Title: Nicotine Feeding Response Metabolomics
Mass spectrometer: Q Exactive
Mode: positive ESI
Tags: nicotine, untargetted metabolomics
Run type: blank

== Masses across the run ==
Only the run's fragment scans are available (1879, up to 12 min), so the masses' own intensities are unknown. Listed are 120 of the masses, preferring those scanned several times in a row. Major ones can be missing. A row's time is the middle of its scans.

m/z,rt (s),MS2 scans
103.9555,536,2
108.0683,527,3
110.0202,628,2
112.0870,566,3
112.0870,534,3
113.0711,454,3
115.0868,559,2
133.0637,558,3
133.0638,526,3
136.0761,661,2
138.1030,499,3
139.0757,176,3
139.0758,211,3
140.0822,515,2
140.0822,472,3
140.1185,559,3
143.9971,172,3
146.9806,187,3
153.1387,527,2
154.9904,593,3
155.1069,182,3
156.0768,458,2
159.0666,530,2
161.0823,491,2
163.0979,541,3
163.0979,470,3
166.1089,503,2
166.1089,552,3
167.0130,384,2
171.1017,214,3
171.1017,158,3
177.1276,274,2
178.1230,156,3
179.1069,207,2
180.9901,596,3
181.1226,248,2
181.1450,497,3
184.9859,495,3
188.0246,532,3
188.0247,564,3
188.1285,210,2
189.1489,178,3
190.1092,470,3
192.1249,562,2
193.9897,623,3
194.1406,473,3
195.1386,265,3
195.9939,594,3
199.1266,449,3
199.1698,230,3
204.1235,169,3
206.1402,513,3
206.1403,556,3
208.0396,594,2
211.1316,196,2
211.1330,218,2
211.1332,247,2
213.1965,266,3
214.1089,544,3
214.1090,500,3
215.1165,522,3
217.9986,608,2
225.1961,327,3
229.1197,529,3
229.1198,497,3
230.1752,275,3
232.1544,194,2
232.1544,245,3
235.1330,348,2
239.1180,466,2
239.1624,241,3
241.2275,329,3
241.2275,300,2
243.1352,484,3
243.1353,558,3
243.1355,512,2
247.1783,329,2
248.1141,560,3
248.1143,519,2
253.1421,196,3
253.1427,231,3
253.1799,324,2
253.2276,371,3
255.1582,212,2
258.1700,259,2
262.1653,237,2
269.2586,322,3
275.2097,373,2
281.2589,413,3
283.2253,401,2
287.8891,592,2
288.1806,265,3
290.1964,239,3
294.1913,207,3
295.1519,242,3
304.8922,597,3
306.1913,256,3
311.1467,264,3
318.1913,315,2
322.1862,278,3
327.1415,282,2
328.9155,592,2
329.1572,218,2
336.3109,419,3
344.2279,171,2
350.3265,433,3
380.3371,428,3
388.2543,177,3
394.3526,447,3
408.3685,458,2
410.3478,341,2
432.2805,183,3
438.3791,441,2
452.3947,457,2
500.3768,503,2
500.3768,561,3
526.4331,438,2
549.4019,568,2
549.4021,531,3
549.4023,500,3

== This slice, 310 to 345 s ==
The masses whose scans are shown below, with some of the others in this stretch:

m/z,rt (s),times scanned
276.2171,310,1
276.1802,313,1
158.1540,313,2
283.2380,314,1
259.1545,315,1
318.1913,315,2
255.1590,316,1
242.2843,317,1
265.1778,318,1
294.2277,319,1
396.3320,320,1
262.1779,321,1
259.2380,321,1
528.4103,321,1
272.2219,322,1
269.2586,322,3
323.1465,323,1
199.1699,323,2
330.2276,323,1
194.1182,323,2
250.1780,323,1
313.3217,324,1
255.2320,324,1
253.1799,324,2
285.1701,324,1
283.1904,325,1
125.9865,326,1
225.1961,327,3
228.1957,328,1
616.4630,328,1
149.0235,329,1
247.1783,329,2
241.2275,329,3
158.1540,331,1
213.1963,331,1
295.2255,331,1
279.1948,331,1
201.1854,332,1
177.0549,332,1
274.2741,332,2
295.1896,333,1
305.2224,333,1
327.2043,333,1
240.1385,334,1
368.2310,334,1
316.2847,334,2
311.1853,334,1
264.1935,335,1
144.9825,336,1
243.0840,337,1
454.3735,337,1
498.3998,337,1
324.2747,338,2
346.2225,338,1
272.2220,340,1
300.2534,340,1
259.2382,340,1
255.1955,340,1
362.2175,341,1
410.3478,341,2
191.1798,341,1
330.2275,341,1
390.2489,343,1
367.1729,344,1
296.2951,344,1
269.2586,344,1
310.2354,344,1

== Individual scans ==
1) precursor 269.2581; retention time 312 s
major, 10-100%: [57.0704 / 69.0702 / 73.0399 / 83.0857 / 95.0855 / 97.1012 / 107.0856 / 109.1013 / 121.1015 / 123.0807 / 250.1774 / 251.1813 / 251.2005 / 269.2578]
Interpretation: Ion C16H33N2O+, likely [M+H]+ of C16H32N2O; structure open. Confidence 0.74.
Peak assignments:
57.0704 C4H9+
69.0702 C5H9+
73.0399 C2H5N2O+ loss of C14H28
83.0857 C6H11+ loss of C10H22N2O
95.0855 C7H11+ loss of C9H22N2O
97.1012 C7H13+ loss of C9H20N2O
107.0856 C8H11+
109.1013 C8H13+ loss of C8H20N2O
121.1015 C9H13+
269.2578 C16H33N2O+ precursor

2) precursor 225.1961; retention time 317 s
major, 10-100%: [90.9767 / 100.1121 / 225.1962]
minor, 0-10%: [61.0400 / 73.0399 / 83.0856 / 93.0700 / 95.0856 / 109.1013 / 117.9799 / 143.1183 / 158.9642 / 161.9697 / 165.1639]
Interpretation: Best ion formula, uncertain: C13H25N2O+. The call may need more than this one scan.

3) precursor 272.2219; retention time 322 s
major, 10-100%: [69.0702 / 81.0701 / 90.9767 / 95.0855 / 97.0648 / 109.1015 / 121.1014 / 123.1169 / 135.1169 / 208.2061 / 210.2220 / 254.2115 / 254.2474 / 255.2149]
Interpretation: Ion C15H30NO3+, likely [M+H]+ of C15H29NO3; structure open. Confidence 0.78.
Peak assignments:
69.0702 C5H9+
81.0701 C6H9+ loss of C9H21NO3
95.0855 C7H11+ loss of C8H19NO3
97.0648 C6H9O+ loss of C9H21NO2
109.1015 C8H13+ loss of C7H17NO3
121.1014 C9H13+
123.1169 C9H15+ loss of C6H15NO3
135.1169 C10H15+
208.2061 C14H26N+ loss of CH2O2 + H2O
210.2220 C14H28N+ loss of CH2O3
254.2115 C15H28NO2+ loss of H2O

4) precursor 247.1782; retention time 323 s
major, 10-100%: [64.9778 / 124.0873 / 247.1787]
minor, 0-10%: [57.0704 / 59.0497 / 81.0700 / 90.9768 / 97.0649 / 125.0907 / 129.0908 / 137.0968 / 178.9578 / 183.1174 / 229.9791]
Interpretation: Small ions: 97.0649 C6H9O+, 59.0497 C3H7O+, 57.0704 C4H9+. Formula: undetermined. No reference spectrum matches.

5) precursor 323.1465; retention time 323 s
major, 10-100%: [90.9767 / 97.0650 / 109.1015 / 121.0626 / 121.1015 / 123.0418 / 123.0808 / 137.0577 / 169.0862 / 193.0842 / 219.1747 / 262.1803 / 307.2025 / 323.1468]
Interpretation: Best ion formula, uncertain: C15H24NaO6+. Confidence 0.78.
Peak assignments:
97.0650 C6H9O+
109.1015 C8H13+
121.0626 C6H10NaO+
121.1015 C9H13+
123.0418 C5H8NaO2+
137.0577 C6H10NaO2+ loss of C9H14O4
169.0862 C9H13O3+ loss of C6H11NaO3
193.0842 C9H14NaO3+ loss of C6H10O3
323.1468 C15H24NaO6+ precursor

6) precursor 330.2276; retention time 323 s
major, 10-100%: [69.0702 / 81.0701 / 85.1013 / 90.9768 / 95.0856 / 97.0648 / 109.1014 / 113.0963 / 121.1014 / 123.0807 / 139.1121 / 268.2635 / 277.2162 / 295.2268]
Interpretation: Ion C17H32NO5+, likely [M+NH4]+ of C17H28O5; structure open. A better scan would help confirm this. Confidence 0.78.
Peak assignments:
69.0702 C5H9+
81.0701 C6H9+
85.1013 C6H13+
95.0856 C7H11+
97.0648 C6H9O+
109.1014 C8H13+
113.0963 C7H13O+
121.1014 C9H13+
139.1121 C9H15O+ loss of C8H17NO4

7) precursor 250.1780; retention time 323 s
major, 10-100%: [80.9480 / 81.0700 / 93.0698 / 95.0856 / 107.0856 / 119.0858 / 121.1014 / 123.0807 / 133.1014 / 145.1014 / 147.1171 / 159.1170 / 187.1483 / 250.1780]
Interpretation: [M+Na]+ of C13H25NO2; a weak lead is 13-aminotridec-8-enoic acid, NCCCCC=CCCCCCCC(=O)O or something close to it. Another ion of the same compound would help confirm this. Confidence 0.61.
Peak assignments:
81.0700 C6H9+ loss of C7H16NNaO2
93.0698 C7H9+
95.0856 C7H11+ loss of C6H14NNaO2
107.0856 C8H11+
119.0858 C9H11+
121.1014 C9H13+
133.1014 C10H13+
145.1014 C11H13+
147.1171 C11H15+
159.1170 C12H15+
250.1780 C13H25NNaO2+ precursor

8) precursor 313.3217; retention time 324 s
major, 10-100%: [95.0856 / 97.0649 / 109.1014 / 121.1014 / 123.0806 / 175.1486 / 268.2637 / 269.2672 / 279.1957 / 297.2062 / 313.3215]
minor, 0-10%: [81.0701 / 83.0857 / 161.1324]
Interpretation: Ion C19H41N2O+, likely [M+H]+ of C19H40N2O; structure open. Confidence 0.81.
Peak assignments:
81.0701 C6H9+
83.0857 C6H11+
95.0856 C7H11+
97.0649 C6H9O+
109.1014 C8H13+
121.1014 C9H13+
161.1324 C12H17+
268.2637 C17H34NO+ loss of C2H7N
313.3215 C19H41N2O+ precursor
Candidates for C19H40N2O [M+H]+, with the chance of each:
N-[3-(dimethylamino)propyl]tetradecanamide, CCCCCCCCCCCCCC(=O)NCCCN(C)C: 0.20
none of these: 0.80

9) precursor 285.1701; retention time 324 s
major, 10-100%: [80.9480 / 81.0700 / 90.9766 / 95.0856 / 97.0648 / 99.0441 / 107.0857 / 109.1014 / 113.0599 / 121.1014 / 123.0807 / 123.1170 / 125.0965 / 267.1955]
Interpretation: Ion C15H25O5+, likely [M+H]+ of C15H24O5; structure open. Confidence 0.70.
Peak assignments:
81.0700 C6H9+
95.0856 C7H11+ loss of C8H14O5
97.0648 C6H9O+ loss of C9H16O4
99.0441 C5H7O2+ loss of C10H18O3
107.0857 C8H11+ loss of C7H14O5
109.1014 C8H13+ loss of C7H12O5
113.0599 C6H9O2+ loss of C9H16O3
121.1014 C9H13+ loss of C6H12O5
123.1170 C9H15+ loss of C6H10O5
125.0965 C8H13O+ loss of C7H12O4

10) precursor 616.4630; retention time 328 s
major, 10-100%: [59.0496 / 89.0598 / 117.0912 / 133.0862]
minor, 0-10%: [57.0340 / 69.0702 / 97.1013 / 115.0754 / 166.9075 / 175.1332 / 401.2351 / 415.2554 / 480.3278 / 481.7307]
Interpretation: Tentatively PPG (10), CC(O)COC(C)COC(C)COC(C)COC(C)COC(C)COC(C)COC(C)COC(C)COC(C)CO (C30H62O11, [M+NH4]+). Confidence 0.58.
Peak assignments:
57.0340 C3H5O+
59.0496 C3H7O+
89.0598 C4H9O2+
97.1013 C7H13+
115.0754 C6H11O2+
117.0912 C6H13O2+
133.0862 C6H13O3+
175.1332 C9H19O3+
415.2554 C18H39O10+
Candidates for C30H62O11 [M+NH4]+, with the chance of each:
PPG (10), CC(O)COC(C)COC(C)COC(C)COC(C)COC(C)COC(C)COC(C)COC(C)COC(C)CO: 0.58
none of these: 0.42

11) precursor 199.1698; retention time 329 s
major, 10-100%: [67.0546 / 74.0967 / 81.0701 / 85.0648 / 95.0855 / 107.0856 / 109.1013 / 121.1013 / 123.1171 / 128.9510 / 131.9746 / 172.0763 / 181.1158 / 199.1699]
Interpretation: The ion is C12H23O2+.

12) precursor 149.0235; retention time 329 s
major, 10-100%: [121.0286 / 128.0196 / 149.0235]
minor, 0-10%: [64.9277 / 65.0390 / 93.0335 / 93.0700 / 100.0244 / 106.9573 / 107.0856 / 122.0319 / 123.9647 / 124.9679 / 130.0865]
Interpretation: The ion is C8H5O3+.

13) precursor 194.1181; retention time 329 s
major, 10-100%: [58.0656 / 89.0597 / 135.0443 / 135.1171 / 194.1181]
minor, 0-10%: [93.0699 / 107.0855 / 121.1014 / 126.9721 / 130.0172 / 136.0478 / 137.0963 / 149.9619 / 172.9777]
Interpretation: Best ion formula, uncertain: C11H16NO2+. Confidence 0.80.
Peak assignments:
58.0656 C3H8N+ loss of C8H8O2
93.0699 C7H9+ loss of C4H7NO2
107.0855 C8H11+ loss of C3H5NO2
121.1014 C9H13+ loss of C2H3NO2
135.0443 C8H7O2+ loss of C3H9N
135.1171 C10H15+ loss of CHNO2
137.0963 C9H13O+ loss of C2H3NO
194.1181 C11H16NO2+ precursor

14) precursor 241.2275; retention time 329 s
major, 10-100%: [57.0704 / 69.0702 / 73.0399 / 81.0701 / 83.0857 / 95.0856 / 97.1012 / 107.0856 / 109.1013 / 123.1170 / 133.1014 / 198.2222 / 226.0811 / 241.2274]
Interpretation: Best ion formula, uncertain: C14H29N2O+. A better scan would help confirm this. Confidence 0.75.
Peak assignments:
57.0704 C4H9+ loss of C10H20N2O
69.0702 C5H9+ loss of C9H20N2O
73.0399 C2H5N2O+ loss of C12H24
81.0701 C6H9+ loss of C8H20N2O
83.0857 C6H11+ loss of C8H18N2O
95.0856 C7H11+ loss of C7H18N2O
97.1012 C7H13+ loss of C7H16N2O
107.0856 C8H11+
109.1013 C8H13+ loss of C6H16N2O
123.1170 C9H15+ loss of C5H14N2O
198.2222 C13H28N+ loss of HNCO
241.2274 C14H29N2O+ precursor

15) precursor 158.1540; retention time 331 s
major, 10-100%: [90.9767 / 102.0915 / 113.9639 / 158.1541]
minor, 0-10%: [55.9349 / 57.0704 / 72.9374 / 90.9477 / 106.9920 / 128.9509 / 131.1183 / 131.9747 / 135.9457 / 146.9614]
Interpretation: The ion is C9H20NO+. A better scan would help confirm this.

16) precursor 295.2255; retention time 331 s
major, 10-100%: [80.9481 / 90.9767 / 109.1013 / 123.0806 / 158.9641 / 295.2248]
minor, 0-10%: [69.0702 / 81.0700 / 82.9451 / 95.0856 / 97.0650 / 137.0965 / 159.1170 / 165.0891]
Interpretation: Small ions: 137.0965 C9H13O+, 109.1013 C8H13+, 97.0650 C6H9O+, 95.0856 C7H11+, 81.0700 C6H9+, 69.0702 C5H9+. Formula: undetermined. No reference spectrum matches.

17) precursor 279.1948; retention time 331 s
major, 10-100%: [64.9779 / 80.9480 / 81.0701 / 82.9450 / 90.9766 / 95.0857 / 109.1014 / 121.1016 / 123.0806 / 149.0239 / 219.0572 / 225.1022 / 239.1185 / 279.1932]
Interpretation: Small ions: 121.1016 C9H13+, 109.1014 C8H13+, 95.0857 C7H11+, 81.0701 C6H9+. Formula: undetermined. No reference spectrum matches.

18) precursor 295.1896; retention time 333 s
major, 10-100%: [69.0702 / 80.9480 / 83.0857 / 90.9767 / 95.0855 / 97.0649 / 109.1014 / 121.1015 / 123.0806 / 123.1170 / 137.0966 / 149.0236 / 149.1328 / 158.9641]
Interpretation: Precursor loses C6H10O4 to 149.1328. Small ions: 149.1328 C11H17+, 137.0966 C9H13O+, 123.1170 C9H15+, 121.1015 C9H13+, 109.1014 C8H13+, 97.0649 C6H9O+, 95.0855 C7H11+, 83.0857 C6H11+, 69.0702 C5H9+. Formula: undetermined. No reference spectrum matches.

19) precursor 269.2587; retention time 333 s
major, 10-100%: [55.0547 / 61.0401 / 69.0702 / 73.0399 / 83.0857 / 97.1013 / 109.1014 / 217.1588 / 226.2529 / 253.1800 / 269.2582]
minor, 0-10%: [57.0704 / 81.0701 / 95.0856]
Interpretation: Ion C16H33N2O+, likely [M+H]+ of C16H32N2O; structure open. Confidence 0.77.
Peak assignments:
55.0547 C4H7+
57.0704 C4H9+
69.0702 C5H9+
73.0399 C2H5N2O+ loss of C14H28
81.0701 C6H9+ loss of C10H24N2O
83.0857 C6H11+ loss of C10H22N2O
95.0856 C7H11+ loss of C9H22N2O
97.1013 C7H13+ loss of C9H20N2O
109.1014 C8H13+ loss of C8H20N2O
226.2529 C15H32N+ loss of HNCO
269.2582 C16H33N2O+ precursor

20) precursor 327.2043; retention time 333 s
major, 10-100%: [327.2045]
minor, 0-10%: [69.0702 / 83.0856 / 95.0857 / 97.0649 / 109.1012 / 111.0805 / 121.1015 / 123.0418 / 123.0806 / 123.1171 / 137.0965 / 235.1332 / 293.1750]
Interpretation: Ion C18H28N2NaO2+, likely [M+Na]+ of C18H28N2O2; structure open. Another ion of the same compound would help confirm this. Confidence 0.71.
Peak assignments:
69.0702 C5H9+
83.0856 C6H11+
95.0857 C7H11+
97.0649 C6H9O+
109.1012 C8H13+
111.0805 C7H11O+
121.1015 C9H13+
123.0418 C5H8NaO2+
123.1171 C9H15+
137.0965 C9H13O+ loss of C9H15N2NaO
327.2045 C18H28N2NaO2+ precursor

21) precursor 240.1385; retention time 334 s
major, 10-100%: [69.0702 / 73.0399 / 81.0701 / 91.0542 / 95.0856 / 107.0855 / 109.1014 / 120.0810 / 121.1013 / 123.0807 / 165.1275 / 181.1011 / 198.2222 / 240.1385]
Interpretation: Ion C16H18NO+, likely [M+H]+ of C16H17NO; structure open. Confidence 0.70.
Peak assignments:
69.0702 C5H9+ loss of C11H9NO
81.0701 C6H9+ loss of C10H9NO
91.0542 C7H7+ loss of C9H11NO
95.0856 C7H11+ loss of C9H7NO
107.0855 C8H11+ loss of C8H7NO
109.1014 C8H13+ loss of C8H5NO
120.0810 C8H10N+ loss of C8H8O
121.1013 C9H13+ loss of C7H5NO
181.1011 C14H13+ loss of C2H5NO
240.1385 C16H18NO+ precursor

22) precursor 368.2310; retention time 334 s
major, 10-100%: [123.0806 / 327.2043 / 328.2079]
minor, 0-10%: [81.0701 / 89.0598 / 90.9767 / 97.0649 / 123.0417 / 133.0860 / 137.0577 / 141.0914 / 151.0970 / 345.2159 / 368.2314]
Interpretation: Small ions: 151.0970 C6H15O4+, 89.0598 C4H9O2+. Formula: undetermined. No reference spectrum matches.

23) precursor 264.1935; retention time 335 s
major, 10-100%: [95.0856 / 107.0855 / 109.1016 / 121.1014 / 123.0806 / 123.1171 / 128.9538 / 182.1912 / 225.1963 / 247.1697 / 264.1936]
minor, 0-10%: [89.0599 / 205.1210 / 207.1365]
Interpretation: The ion is C14H27NNaO2+. Another ion of the same compound would help confirm this. Confidence 0.95.
Peak assignments:
95.0856 C7H11+ loss of C7H16NNaO2
107.0855 C8H11+
109.1016 C8H13+ loss of C6H14NNaO2
121.1014 C9H13+
123.1171 C9H15+ loss of C5H12NNaO2
182.1912 C12H24N+ loss of C2H3NaO2
205.1210 C11H18NaO2+ loss of C3H9N
207.1365 C11H20NaO2+ loss of C3H7N
264.1936 C14H27NNaO2+ precursor

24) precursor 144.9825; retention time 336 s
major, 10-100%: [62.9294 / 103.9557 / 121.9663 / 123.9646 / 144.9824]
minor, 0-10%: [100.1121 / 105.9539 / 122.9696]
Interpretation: Reads as inorganic or metal-containing ion. Confidence 0.80.

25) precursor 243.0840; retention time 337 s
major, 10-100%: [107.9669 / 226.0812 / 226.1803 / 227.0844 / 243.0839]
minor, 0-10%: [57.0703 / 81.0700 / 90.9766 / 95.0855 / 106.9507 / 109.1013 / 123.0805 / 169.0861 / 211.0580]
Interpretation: Candidate ion formulas, none certain: C15H15OS+ 0.68. Assuming C15H15OS+: assigned ions: 211.0580 C14H11S+, 95.0855 C7H11+, 81.0700 C6H9+, 57.0703 C4H9+. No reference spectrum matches.

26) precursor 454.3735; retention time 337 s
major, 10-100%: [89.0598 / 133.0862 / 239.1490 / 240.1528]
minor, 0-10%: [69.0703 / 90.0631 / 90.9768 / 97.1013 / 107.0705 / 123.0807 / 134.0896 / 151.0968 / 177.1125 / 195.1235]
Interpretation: [M+NH4]+ of C23H48O7; a weak lead is CCCCCCCCCCCOCCOCCOCCOCCOCCOCCO or something close to it. Confidence 0.52.
Peak assignments:
89.0598 C4H9O2+
97.1013 C7H13+
133.0862 C6H13O3+
151.0968 C6H15O4+
177.1125 C8H17O4+
195.1235 C8H19O5+
239.1490 C10H23O6+

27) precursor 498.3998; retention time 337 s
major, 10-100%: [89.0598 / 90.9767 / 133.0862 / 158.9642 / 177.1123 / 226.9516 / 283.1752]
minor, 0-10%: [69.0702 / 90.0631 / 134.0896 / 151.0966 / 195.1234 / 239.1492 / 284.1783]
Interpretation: Best ion formula, uncertain: C25H56NO8+. Confidence 0.67.
Peak assignments:
69.0702 C5H9+
89.0598 C4H9O2+
133.0862 C6H13O3+
151.0966 C6H15O4+
177.1123 C8H17O4+
195.1234 C8H19O5+
283.1752 C12H27O7+
Candidates for C25H52O8 [M+NH4]+, with the chance of each:
OCCCCCCCCCCCCCOCCOCCOCCOCCOCCOCCO (in silico): 0.09
CCCCCCCCCCCC(O)COCCOCCOCCOCCOCCOCCO (in silico): 0.03
none of these: 0.88

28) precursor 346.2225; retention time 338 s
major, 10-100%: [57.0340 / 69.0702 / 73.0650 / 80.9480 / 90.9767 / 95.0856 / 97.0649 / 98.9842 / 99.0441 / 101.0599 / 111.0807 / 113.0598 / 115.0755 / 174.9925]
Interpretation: Ion C17H32NO6+, likely [M+NH4]+ of C17H28O6; structure open. Confidence 0.90.
Peak assignments:
57.0340 C3H5O+
69.0702 C5H9+
73.0650 C4H9O+
95.0856 C7H11+
97.0649 C6H9O+
99.0441 C5H7O2+
101.0599 C5H9O2+
111.0807 C7H11O+
113.0598 C6H9O2+
115.0755 C6H11O2+

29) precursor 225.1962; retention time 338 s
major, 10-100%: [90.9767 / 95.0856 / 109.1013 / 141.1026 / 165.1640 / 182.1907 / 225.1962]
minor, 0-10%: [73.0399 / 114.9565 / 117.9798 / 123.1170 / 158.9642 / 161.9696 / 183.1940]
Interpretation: Best ion formula, uncertain: C13H25N2O+. The call may need more than this one scan.

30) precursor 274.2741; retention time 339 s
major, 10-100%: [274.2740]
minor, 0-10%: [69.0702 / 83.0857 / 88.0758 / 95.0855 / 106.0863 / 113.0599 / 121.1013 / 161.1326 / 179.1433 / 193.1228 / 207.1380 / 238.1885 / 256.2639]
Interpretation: Best ion formula, uncertain: C16H36NO2+. Confidence 0.85.
Peak assignments:
69.0702 C5H9+
83.0857 C6H11+
95.0855 C7H11+
121.1013 C9H13+
256.2639 C16H34NO+ loss of H2O
274.2740 C16H36NO2+ precursor

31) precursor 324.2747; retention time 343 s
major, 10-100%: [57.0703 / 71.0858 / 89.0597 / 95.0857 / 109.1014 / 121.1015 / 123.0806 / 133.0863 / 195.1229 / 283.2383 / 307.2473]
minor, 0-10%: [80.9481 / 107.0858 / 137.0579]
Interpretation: Tentatively CCCCCCCCOCCOCCOCCOCCO (C16H34O5, [M+NH4]+). Confidence 0.61.
Peak assignments:
57.0703 C4H9+
71.0858 C5H11+
89.0597 C4H9O2+
95.0857 C7H11+
107.0858 C8H11+
109.1014 C8H13+
121.1015 C9H13+
133.0863 C6H13O3+
195.1229 C8H19O5+ loss of C8H19N
307.2473 C16H35O5+ loss of NH3
Candidates for C16H34O5 [M+NH4]+, with the chance of each:
CCCCCCCCOCCOCCOCCOCCO: 0.61
none of these: 0.39

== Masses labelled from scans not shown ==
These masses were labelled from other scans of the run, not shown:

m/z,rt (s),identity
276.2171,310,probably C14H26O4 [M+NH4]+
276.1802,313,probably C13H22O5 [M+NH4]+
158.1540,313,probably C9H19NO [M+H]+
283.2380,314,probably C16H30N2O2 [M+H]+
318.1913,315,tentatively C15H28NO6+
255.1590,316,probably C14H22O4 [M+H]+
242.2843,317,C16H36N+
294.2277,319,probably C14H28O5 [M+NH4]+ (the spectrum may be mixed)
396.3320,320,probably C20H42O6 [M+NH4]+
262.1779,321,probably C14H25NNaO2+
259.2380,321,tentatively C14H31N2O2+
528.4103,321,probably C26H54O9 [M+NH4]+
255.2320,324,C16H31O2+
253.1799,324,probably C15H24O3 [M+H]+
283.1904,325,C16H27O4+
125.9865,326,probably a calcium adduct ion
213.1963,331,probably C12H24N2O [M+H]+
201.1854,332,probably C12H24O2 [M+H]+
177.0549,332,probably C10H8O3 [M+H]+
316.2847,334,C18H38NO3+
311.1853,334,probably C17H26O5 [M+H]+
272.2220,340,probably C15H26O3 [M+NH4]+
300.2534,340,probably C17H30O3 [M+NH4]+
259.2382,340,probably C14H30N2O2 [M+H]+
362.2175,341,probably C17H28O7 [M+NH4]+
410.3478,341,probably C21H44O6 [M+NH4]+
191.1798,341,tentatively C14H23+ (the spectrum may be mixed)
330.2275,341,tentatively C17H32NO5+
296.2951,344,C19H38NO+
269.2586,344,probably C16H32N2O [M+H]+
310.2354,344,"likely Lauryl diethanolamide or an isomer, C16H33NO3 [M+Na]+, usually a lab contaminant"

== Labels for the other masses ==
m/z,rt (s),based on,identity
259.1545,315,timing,probably [M+H]+ of the molecule that gives 276.1802 (C13H22O5)
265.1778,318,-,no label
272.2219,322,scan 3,probably C15H29NO3 [M+H]+
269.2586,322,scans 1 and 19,probably C16H32N2O [M+H]+
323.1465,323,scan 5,tentatively C15H24NaO6+
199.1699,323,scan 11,probably C12H23O2+
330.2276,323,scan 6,probably C17H28O5 [M+NH4]+
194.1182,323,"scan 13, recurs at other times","tentatively C11H16NO2+ (perhaps background, or a peak's tail)"
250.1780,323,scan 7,"tentatively 13-aminotridec-8-enoic acid or an isomer, C13H25NO2 [M+Na]+"
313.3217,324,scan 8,probably C19H40N2O [M+H]+
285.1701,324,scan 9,probably C15H24O5 [M+H]+
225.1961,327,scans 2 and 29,tentatively C13H25N2O+
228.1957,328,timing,probably [M+H]+ of the molecule that gives 250.1780 (tentatively 13-aminotridec-8-enoic acid or an isomer)
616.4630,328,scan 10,"tentatively PPG (10), C30H62O11 [M+NH4]+, usually a lab contaminant"
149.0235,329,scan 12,probably C8H5O3+
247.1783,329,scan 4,no label
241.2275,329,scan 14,tentatively C14H29N2O+
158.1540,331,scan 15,probably C9H20NO+
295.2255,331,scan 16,no label
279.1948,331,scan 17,no label
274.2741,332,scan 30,tentatively C16H36NO2+
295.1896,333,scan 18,no label
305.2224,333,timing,probably [M+H]+ of the molecule that gives 327.2043 (C18H28N2O2)
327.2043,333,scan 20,probably C18H28N2O2 [M+Na]+
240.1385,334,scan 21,probably C16H17NO [M+H]+
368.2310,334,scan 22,no label
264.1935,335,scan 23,probably C14H27NNaO2+
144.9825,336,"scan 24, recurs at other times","probably an inorganic or metal-containing ion (perhaps background, or a peak's tail)"
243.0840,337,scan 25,no label
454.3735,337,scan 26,"tentatively CCCCCCCCCCCOCCOCCOCCOCCOCCOCCO or an isomer, C23H48O7 [M+NH4]+, usually a lab contaminant"
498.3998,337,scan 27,tentatively C25H56NO8+
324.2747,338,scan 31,"tentatively CCCCCCCCOCCOCCOCCOCCO, C16H34O5 [M+NH4]+, usually a lab contaminant"
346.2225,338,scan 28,probably C17H28O6 [M+NH4]+
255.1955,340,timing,probably [M+H]+ of the molecule that gives 272.2220 (C15H26O3)
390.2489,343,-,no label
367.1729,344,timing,probably [M+Na]+ of the molecule that gives 362.2175 (C17H28O7)

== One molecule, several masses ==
- At 313 s, 2 masses probably come from one molecule, C13H22O5: 276.1802 [M+NH4]+ and 259.1545 [M+H]+.
- At 323 s, 2 masses probably come from one molecule, tentatively 13-aminotridec-8-enoic acid or an isomer (C13H25NO2): 250.1780 [M+Na]+ and 228.1957 [M+H]+.
- At 333 s, 2 masses probably come from one molecule, C18H28N2O2: 327.2043 [M+Na]+ and 305.2224 [M+H]+.
- At 340 s, 2 masses probably come from one molecule, C15H26O3: 272.2220 [M+NH4]+ and 255.1955 [M+H]+.
- At 341 s, 2 masses probably come from one molecule, C17H28O7: 362.2175 [M+NH4]+ and 367.1729 [M+Na]+.